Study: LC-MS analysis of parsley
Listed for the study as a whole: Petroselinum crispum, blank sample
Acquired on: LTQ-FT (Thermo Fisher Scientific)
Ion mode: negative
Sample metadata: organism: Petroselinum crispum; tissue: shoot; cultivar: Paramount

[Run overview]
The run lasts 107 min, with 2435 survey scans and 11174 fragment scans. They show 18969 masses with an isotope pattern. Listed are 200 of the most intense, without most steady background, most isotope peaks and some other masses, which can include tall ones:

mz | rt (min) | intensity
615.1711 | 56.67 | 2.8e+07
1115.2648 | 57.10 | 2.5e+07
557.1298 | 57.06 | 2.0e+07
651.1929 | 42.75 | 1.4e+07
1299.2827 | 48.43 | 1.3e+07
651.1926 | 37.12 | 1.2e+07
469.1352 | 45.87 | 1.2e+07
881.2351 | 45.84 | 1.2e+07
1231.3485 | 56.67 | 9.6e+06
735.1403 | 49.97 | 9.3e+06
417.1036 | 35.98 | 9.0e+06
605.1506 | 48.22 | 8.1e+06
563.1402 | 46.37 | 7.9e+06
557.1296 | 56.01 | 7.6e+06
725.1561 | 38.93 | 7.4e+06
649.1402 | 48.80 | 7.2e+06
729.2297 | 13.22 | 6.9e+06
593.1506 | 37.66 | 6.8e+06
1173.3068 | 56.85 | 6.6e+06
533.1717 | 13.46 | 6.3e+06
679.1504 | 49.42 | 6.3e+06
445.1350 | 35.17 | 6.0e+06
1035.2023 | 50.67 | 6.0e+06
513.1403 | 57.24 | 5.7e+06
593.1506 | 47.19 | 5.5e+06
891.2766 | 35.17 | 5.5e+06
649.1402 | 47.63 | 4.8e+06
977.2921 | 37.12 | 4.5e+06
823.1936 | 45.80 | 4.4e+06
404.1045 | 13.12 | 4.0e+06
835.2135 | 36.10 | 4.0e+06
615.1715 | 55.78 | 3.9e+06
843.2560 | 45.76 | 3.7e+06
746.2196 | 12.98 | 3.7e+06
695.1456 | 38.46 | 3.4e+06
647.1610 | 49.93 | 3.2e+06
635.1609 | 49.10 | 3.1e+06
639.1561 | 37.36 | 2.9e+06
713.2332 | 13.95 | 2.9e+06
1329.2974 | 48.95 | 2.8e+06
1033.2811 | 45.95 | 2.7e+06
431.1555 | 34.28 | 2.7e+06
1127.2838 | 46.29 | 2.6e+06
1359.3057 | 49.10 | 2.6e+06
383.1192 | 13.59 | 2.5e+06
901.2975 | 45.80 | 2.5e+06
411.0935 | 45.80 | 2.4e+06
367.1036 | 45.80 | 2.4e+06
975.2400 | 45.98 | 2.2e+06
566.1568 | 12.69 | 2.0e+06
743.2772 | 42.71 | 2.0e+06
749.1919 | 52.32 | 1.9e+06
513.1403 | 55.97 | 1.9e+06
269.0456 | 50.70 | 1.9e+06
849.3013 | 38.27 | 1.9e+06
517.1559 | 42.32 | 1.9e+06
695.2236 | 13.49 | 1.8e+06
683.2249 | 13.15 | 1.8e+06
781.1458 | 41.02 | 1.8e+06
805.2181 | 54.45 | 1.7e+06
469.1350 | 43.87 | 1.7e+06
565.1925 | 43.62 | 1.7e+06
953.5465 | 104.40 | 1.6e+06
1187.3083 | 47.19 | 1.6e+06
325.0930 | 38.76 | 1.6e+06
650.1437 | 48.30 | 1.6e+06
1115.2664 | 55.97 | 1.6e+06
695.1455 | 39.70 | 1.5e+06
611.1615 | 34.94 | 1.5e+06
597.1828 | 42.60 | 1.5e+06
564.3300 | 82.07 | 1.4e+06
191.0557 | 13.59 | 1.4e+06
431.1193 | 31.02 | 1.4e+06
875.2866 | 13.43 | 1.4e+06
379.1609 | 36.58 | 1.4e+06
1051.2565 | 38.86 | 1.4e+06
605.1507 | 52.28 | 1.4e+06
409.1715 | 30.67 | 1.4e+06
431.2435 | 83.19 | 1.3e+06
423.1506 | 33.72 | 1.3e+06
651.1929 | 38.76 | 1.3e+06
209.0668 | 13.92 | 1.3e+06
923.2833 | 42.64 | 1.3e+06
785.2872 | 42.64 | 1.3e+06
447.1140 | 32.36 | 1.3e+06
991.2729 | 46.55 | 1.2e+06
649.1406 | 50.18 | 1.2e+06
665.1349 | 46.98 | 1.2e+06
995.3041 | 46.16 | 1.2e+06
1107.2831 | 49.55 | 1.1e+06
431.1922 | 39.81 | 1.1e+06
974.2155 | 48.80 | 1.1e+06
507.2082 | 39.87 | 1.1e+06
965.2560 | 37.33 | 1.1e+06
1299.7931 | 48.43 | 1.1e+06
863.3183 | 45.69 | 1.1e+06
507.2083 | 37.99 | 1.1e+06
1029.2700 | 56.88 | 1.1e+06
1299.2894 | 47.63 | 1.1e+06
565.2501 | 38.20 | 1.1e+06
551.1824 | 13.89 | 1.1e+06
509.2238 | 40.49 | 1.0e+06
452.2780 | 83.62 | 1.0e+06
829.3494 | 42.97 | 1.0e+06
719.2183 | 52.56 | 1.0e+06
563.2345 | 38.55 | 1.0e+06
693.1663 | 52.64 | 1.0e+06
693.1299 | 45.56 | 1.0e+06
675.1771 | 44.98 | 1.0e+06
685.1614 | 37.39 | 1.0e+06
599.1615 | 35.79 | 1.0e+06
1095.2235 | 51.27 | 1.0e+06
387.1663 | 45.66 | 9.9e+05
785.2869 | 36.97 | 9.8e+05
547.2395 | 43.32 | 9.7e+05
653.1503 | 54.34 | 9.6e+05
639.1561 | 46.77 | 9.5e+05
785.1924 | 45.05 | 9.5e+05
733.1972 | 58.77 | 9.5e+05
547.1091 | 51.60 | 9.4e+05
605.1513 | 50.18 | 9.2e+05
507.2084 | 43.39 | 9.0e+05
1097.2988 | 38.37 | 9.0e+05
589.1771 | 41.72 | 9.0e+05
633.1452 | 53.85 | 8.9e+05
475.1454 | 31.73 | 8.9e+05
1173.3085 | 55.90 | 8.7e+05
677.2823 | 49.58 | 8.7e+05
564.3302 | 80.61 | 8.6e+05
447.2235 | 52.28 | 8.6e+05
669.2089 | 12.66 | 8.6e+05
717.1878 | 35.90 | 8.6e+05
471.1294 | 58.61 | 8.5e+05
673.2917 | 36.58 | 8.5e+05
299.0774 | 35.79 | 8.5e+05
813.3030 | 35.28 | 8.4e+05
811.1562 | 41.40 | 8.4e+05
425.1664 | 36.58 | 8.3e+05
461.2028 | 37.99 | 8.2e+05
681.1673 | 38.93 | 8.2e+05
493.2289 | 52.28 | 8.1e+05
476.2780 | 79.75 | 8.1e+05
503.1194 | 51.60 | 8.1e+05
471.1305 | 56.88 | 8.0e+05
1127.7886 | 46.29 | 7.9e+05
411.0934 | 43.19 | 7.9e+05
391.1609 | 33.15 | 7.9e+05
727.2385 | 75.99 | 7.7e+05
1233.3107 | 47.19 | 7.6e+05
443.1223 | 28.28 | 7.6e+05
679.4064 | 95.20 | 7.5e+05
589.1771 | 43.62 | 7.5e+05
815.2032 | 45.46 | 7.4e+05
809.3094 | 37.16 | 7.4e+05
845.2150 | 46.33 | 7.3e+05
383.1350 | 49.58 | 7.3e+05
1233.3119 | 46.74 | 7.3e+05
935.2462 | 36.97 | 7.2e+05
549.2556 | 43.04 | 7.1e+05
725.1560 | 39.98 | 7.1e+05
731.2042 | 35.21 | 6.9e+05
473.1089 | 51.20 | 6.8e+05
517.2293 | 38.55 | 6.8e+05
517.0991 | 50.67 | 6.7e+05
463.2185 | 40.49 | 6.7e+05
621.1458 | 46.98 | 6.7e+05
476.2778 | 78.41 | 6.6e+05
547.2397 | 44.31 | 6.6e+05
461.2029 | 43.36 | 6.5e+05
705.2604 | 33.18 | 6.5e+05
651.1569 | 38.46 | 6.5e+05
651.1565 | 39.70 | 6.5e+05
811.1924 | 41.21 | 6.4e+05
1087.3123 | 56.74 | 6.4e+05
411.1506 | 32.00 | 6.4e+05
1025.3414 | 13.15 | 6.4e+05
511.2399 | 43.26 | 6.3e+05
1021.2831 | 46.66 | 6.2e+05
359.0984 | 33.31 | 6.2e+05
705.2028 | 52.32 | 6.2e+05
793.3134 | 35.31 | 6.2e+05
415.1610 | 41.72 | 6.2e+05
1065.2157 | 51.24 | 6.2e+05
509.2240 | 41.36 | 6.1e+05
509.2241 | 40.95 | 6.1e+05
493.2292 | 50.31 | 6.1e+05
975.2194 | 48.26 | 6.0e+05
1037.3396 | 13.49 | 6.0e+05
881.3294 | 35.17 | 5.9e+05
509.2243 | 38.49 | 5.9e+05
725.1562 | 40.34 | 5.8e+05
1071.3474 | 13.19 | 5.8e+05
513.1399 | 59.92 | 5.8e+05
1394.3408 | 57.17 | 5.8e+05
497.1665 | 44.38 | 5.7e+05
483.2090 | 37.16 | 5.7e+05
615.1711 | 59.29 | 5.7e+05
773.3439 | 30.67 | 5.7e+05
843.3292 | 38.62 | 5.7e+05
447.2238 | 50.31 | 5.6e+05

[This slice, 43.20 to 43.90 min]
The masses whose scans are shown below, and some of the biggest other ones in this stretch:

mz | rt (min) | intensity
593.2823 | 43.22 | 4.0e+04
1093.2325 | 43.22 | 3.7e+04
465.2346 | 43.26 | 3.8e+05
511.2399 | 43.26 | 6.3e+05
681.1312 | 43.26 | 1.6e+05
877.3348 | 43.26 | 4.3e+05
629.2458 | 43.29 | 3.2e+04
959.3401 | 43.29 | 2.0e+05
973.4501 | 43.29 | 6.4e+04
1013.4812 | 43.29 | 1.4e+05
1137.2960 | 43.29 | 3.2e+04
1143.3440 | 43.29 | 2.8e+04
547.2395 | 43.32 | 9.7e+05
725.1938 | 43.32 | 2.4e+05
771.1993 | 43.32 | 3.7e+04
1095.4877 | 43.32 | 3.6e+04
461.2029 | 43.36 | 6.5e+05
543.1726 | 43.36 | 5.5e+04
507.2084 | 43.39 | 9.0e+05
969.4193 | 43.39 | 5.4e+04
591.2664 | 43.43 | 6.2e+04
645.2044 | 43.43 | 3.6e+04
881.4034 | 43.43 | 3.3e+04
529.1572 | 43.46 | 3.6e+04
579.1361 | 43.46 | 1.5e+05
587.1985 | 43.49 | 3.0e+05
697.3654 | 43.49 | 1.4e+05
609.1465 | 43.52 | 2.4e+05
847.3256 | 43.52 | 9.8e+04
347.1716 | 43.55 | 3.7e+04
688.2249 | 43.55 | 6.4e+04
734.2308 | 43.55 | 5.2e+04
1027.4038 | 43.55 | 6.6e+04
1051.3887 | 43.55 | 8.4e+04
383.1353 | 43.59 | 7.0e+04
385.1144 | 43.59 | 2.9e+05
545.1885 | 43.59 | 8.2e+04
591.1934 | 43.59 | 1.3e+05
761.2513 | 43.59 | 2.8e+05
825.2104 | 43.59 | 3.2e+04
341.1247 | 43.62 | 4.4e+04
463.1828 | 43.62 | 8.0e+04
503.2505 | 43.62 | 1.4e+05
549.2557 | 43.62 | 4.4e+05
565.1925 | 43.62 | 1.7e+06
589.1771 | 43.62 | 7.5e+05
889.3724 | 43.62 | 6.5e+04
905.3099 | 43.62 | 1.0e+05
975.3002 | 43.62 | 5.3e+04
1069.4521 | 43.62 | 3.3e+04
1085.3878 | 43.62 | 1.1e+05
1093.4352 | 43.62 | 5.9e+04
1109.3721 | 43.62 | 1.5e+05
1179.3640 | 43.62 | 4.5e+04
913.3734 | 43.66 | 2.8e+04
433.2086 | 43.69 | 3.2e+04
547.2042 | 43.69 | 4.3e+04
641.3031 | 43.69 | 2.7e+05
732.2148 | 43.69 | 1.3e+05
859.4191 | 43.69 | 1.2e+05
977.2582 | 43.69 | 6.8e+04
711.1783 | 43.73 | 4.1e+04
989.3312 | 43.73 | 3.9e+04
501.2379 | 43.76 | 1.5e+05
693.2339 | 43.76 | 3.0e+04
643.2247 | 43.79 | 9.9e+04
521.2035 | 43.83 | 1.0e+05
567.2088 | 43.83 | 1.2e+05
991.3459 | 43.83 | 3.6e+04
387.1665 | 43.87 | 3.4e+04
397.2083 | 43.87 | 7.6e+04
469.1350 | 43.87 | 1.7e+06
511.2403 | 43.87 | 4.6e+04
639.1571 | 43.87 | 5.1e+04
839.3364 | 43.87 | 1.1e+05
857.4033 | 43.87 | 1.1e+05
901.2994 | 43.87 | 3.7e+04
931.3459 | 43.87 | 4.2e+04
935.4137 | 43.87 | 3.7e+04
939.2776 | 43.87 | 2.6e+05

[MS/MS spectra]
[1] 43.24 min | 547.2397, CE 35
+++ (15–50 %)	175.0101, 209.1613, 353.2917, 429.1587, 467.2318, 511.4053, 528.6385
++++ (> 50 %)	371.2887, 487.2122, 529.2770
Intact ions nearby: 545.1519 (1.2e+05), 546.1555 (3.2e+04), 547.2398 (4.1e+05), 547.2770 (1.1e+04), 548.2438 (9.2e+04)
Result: Ion formula C25H39O13-; adduct and structure open. A better scan would help confirm this. Much of the strong signal is not assigned to this ion.

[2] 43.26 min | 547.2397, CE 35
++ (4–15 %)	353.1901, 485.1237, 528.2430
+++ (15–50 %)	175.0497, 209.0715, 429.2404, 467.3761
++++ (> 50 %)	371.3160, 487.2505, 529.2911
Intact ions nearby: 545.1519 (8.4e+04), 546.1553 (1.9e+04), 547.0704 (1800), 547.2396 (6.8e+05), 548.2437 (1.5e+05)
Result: Ion formula C25H39O13-; adduct and structure open. A better scan would help confirm this. Much of the strong signal is not assigned to this ion.

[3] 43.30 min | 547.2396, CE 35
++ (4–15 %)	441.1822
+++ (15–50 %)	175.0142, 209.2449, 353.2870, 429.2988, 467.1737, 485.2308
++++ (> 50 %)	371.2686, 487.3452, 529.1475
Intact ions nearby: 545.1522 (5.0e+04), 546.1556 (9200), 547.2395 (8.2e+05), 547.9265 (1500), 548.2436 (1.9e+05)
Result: Ion formula C25H39O13-; adduct and structure open. A better scan would help confirm this. Much of the strong signal is not assigned to this ion.

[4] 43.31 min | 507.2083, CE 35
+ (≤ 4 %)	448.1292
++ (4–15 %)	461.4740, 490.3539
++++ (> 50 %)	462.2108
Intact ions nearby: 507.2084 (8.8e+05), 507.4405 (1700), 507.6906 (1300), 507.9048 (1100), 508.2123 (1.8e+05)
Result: Tentative composition C22H35O13-. A better scan would help confirm this.

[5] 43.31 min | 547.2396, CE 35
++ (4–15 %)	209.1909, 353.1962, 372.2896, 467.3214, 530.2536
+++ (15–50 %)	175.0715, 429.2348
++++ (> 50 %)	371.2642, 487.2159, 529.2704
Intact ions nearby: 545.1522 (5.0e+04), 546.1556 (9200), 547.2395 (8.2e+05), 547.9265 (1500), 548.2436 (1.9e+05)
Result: Tentative composition C25H39O13-. Much of the strong signal is not assigned to this ion.

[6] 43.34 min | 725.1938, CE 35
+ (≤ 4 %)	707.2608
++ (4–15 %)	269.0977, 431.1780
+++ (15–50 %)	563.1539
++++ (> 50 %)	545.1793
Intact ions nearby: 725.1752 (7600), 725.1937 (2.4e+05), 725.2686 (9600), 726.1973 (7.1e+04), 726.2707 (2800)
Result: Level 4: C32H38O19 | [M-H]-.

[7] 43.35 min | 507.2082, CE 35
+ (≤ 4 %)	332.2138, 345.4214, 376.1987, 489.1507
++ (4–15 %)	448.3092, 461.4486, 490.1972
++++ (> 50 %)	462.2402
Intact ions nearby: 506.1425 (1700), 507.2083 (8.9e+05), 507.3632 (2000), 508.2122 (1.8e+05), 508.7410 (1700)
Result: Tentative composition C22H35O13-. A better scan would help confirm this. Much of the strong signal is not assigned to this ion.

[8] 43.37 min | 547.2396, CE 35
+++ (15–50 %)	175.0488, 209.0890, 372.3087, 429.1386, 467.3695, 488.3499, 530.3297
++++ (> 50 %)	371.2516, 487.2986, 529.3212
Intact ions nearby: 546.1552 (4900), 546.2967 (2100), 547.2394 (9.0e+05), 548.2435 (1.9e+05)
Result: Ion formula C25H39O13-; adduct and structure open. A better scan would help confirm this. Much of the strong signal is not assigned to this ion.

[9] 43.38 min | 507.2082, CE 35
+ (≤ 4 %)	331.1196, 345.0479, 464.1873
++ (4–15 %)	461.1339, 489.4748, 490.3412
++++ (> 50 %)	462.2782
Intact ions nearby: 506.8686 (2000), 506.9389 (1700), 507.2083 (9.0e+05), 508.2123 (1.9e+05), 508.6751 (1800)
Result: Tentative composition C22H35O13-. A better scan would help confirm this. Much of the strong signal is not assigned to this ion.

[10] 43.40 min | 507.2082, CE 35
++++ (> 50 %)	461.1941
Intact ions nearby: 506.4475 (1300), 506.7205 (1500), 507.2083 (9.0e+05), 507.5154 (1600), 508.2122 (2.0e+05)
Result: Tentative composition C22H35O13-. A better scan would help confirm this. Much of the strong signal is not assigned to this ion.

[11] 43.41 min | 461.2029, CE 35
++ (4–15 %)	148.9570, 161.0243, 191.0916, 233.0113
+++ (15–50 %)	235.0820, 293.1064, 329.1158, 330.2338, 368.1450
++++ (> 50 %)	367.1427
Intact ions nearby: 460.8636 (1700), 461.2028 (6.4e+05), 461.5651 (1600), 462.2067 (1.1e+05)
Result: Ion formula C21H33O11-; adduct and structure open. A better scan would help confirm this.

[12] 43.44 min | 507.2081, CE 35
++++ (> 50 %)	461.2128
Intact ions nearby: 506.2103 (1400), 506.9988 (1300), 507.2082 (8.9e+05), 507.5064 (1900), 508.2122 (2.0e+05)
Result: Tentative composition C22H35O13-. A better scan would help confirm this. Much of the strong signal is not assigned to this ion.

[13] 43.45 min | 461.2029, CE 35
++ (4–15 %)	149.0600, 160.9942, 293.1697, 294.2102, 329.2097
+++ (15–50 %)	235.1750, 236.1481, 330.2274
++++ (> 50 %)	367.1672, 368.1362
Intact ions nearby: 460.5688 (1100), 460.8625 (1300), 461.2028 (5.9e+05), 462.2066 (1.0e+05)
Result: Ion formula C21H33O11-; adduct and structure open. A better scan would help confirm this. Much of the strong signal is not assigned to this ion.

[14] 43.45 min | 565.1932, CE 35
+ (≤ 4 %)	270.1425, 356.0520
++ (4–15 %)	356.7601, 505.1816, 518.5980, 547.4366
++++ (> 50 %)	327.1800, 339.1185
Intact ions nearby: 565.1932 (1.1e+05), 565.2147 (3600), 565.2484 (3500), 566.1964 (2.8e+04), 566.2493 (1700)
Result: Tentative composition C27H33O13-. A better scan would help confirm this. Much of the strong signal is not assigned to this ion.

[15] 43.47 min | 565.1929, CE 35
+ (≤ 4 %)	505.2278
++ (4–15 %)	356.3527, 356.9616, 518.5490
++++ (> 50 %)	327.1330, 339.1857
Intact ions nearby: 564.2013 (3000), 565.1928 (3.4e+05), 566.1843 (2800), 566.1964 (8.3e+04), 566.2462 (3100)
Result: Tentative composition C27H33O13-. A better scan would help confirm this. Much of the strong signal is not assigned to this ion.

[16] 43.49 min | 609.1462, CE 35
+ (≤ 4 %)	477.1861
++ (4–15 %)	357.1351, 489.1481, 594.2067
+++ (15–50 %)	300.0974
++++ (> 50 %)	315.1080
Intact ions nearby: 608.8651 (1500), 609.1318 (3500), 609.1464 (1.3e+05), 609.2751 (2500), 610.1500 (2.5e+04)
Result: Tentative composition C27H29O16-.
Possible structures for C27H30O16 [M-H]- (probability): RUTIN, CC1OC(OCC2OC(Oc3c(-c4ccc(O)c(O)c4)oc4cc(O)cc(O)c4c3=O)C(O)C(O)C2O)C(O)C(O)C1O (13%); Cyanidin-3,5-di-O-glucoside, [O-]c1cc(-c2[o+]c3cc(O)cc(OC4OC(CO)C(O)C(O)C4O)c3cc2OC2OC(CO)C(O)C(O)C2O)ccc1O (3%); not listed (84%)

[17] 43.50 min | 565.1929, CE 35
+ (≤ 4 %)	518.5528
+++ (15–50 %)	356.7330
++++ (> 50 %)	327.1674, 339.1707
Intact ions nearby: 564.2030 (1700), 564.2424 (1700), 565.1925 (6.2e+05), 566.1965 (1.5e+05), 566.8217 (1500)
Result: Tentative composition C27H33O13-. A better scan would help confirm this. Much of the strong signal is not assigned to this ion.

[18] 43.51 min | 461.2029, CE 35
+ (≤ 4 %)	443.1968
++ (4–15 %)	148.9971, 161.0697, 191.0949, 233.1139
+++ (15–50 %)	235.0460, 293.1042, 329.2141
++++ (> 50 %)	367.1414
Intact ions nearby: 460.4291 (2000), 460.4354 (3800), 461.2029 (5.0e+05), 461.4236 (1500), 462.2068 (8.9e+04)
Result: Ion formula C21H33O11-; adduct and structure open. A better scan would help confirm this.

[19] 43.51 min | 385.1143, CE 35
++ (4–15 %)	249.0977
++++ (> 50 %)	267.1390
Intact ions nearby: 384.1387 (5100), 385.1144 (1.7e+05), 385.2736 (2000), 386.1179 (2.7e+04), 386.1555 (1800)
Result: Tentative composition C17H21O10-. Another ion of the same compound would help confirm this. Much of the strong signal is not assigned to this ion.

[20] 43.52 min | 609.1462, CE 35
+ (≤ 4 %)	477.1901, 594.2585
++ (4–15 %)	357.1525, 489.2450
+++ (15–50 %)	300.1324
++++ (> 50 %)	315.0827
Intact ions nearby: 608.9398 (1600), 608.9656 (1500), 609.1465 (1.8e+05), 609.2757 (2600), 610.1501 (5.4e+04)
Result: Tentative composition C27H29O16-.

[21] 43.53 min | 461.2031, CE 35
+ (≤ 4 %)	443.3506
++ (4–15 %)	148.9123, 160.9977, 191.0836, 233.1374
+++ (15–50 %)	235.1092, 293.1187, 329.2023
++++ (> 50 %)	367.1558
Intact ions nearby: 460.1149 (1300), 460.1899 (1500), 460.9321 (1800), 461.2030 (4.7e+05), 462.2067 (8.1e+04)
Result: Ion formula C21H33O11-; adduct and structure open. A better scan would help confirm this. Much of the strong signal is not assigned to this ion.

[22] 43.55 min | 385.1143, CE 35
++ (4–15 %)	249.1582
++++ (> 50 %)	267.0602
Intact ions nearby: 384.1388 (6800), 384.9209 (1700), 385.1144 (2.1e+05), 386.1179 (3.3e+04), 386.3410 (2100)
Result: Tentative composition C17H21O10-. Another ion of the same compound would help confirm this. Much of the strong signal is not assigned to this ion.

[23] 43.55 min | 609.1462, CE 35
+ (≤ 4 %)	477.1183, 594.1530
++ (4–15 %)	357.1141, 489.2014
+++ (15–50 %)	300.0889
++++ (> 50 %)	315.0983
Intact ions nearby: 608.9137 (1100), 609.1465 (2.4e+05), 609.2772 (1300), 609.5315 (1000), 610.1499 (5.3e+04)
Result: Tentative composition C27H29O16-. A better scan would help confirm this. Much of the strong signal is not assigned to this ion.

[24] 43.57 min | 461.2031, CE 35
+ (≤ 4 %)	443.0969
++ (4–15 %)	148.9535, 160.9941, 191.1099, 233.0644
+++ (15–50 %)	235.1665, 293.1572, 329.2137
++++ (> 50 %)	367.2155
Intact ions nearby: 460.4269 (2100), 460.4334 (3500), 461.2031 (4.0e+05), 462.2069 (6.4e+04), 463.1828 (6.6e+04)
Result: Ion formula C21H33O11-; adduct and structure open. A better scan would help confirm this.

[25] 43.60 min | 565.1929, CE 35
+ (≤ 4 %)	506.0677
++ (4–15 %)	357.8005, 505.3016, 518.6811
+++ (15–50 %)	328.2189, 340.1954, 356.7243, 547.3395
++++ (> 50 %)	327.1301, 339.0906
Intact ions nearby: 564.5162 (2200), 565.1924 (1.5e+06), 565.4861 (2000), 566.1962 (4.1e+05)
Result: Candidate ion formulas, none certain: C19H39N2O13P2-, score 0.12.

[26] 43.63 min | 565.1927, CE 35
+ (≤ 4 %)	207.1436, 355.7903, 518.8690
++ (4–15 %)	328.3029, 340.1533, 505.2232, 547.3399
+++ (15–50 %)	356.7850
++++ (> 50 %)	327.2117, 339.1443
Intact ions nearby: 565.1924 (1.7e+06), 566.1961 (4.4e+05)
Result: Candidate ion formulas, none certain: C19H39N2O13P2-, score 0.09.

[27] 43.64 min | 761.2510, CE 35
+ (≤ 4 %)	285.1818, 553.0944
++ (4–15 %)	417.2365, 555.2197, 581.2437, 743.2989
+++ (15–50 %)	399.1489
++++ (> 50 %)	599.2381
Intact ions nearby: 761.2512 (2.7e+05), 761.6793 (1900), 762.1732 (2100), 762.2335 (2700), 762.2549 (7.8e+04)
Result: Tentative composition C33H45O20-. A better scan would help confirm this.

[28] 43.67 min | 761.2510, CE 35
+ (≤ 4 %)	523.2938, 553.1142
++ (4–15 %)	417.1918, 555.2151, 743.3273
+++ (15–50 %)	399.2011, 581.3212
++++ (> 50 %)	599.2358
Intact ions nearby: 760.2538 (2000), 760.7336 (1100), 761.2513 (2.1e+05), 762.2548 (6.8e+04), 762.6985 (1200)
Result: Tentative composition C33H45O20-.

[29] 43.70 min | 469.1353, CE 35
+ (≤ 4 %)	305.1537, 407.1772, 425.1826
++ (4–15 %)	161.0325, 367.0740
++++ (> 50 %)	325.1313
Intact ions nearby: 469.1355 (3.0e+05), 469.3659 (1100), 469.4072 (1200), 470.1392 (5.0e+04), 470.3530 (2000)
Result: Ion formula C21H25O12-; adduct and structure open. A better scan would help confirm this.

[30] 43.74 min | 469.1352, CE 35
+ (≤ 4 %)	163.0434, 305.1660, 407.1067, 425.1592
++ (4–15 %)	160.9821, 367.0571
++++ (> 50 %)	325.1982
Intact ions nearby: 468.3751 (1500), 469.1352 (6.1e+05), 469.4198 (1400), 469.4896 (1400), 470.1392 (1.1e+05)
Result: Ion formula C21H25O12-; adduct and structure open. A better scan would help confirm this. Much of the strong signal is not assigned to this ion.

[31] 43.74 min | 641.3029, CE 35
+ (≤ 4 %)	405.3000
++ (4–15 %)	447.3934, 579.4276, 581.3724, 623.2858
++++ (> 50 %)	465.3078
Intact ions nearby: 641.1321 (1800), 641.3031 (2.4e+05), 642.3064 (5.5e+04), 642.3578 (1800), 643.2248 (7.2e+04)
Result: Candidate ion formulas, none certain: C28H49O16-, score 0.79.

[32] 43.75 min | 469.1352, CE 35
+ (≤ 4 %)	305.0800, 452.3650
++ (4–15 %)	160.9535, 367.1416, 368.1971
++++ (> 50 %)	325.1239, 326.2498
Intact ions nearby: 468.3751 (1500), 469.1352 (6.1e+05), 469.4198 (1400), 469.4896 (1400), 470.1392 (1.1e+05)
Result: Ion formula C21H25O12-; adduct and structure open. A better scan would help confirm this. Much of the strong signal is not assigned to this ion.

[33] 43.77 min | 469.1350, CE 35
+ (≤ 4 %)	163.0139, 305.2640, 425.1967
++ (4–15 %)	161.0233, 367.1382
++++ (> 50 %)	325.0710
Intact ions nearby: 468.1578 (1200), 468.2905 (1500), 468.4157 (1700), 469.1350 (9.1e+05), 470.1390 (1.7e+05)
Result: Likely formula C21H26O12 ([M-H]-, ion C21H25O12-). A better scan would help confirm this.

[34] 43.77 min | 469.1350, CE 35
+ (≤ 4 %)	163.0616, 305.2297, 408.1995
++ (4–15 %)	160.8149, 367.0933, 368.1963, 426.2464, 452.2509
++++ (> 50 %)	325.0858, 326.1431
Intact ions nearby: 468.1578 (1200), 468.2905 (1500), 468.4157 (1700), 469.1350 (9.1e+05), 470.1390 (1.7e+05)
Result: Ion formula C21H25O12-; adduct and structure open. A better scan would help confirm this. Much of the strong signal is not assigned to this ion.

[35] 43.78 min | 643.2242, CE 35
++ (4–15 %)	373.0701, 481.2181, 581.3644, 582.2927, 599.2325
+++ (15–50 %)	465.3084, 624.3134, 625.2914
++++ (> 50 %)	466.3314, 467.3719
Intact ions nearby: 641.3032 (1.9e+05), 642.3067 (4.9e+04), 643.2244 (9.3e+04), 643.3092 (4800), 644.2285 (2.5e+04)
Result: Tentative composition C29H39O16-. Much of the strong signal is not assigned to this ion.

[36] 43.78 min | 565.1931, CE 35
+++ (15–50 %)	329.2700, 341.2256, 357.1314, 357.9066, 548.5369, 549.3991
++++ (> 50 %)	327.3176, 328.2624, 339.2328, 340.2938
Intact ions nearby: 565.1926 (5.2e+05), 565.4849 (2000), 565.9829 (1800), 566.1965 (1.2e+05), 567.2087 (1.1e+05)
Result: Tentative composition C27H33O13-. Much of the strong signal is not assigned to this ion.

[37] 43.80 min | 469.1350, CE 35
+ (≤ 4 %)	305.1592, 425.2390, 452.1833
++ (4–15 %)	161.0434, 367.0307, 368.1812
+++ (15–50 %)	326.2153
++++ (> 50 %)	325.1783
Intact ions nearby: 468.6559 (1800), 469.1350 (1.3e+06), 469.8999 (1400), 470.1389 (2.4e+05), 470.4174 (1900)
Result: Ion formula C21H25O12-; adduct and structure open. A better scan would help confirm this. Much of the strong signal is not assigned to this ion.

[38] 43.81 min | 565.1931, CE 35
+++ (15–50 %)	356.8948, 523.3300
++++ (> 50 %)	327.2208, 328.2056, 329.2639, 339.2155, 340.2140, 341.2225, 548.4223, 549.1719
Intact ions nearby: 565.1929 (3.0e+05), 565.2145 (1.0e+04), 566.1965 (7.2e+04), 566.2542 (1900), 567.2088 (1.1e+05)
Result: Candidate ion formulas, none certain: C22H38N4O7PS2-, score 0.14.

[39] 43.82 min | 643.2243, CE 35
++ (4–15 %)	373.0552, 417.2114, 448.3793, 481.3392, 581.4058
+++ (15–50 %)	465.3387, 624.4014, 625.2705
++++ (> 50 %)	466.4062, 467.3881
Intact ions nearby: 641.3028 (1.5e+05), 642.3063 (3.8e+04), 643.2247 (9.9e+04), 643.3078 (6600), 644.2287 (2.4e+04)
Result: Tentative composition C29H39O16-. Much of the strong signal is not assigned to this ion.

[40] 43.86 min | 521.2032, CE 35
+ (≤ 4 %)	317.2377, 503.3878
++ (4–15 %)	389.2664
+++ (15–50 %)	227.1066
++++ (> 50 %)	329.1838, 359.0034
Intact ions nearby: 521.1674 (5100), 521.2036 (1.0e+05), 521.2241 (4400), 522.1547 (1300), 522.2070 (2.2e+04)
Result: Candidate ion formulas, none certain: C20H34N4O10P-, score 0.08.

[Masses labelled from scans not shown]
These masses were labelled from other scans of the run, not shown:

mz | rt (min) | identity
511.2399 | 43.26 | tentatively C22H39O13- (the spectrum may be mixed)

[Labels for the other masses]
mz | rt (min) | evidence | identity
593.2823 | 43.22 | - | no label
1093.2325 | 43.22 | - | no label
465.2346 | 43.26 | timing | probably [M-H]- of the molecule that gives 511.2399 (tentatively C21H38O11)
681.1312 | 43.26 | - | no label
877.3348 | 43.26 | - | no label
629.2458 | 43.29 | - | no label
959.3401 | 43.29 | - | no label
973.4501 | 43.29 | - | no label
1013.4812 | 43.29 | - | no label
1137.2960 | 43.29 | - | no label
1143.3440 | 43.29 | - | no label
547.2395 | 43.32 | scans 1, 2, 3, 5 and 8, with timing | probably C25H39O13- (the spectrum may be mixed), though it may just be [M-H+CH3COONa]- of the molecule that gives 511.2399 (tentatively C21H38O11)
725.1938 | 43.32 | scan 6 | probably C32H38O19 [M-H]-
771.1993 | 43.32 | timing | probably [M+HCOO]- of the molecule that gives 725.1938 (C32H38O19)
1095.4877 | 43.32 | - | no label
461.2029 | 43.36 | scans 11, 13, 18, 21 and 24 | probably C21H33O11-
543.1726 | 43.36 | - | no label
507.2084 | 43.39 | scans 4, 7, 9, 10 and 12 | tentatively C22H35O13-
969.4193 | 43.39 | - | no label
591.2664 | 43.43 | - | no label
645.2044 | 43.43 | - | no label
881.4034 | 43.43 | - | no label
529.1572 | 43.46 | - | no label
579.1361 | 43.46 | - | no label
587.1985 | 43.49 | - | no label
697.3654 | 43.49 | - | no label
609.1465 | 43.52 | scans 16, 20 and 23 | tentatively C27H29O16-
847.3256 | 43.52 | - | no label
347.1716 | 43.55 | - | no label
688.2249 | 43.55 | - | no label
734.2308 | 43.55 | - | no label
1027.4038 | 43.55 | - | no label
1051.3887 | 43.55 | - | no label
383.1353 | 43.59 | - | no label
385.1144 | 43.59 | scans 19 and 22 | tentatively C17H21O10- (the spectrum may be mixed)
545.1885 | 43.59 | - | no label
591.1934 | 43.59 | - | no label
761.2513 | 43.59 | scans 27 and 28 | tentatively C33H45O20-
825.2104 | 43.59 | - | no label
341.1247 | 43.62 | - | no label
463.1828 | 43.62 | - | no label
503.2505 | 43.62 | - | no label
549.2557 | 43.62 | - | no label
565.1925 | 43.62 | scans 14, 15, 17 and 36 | tentatively C27H33O13- (the spectrum may be mixed)
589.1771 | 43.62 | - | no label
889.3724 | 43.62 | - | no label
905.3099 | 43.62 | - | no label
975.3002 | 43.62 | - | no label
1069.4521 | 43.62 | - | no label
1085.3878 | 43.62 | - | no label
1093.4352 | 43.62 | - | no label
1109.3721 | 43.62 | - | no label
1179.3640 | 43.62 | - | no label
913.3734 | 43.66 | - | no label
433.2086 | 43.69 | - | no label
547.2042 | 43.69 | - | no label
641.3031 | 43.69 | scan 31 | no label
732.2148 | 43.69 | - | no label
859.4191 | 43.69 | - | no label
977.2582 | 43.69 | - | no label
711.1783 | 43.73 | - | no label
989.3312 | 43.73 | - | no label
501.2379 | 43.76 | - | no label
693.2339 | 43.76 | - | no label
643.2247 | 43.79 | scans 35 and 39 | tentatively C29H39O16- (the spectrum may be mixed)
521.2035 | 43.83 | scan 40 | no label
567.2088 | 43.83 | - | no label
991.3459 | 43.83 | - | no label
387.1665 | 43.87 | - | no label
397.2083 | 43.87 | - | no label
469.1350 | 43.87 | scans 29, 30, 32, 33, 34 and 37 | probably C21H26O12 [M-H]-
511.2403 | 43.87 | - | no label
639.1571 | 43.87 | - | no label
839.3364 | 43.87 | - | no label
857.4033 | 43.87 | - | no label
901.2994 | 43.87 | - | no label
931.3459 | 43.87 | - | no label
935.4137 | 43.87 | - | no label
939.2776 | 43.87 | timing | probably [2M-H]- of the molecule that gives 469.1350 (C21H26O12)

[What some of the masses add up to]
- At 43.26 min, 2 masses probably come from one molecule, C21H38O11: 511.2399 [M+HCOO]- and 465.2346 [M-H]-.
- At 43.32 min, 2 masses probably come from one molecule, C32H38O19: 725.1938 [M-H]- and 771.1993 [M+HCOO]-.
- At 43.87 min, 2 masses probably come from one molecule, C21H26O12: 469.1350 [M-H]- and 939.2776 [2M-H]-.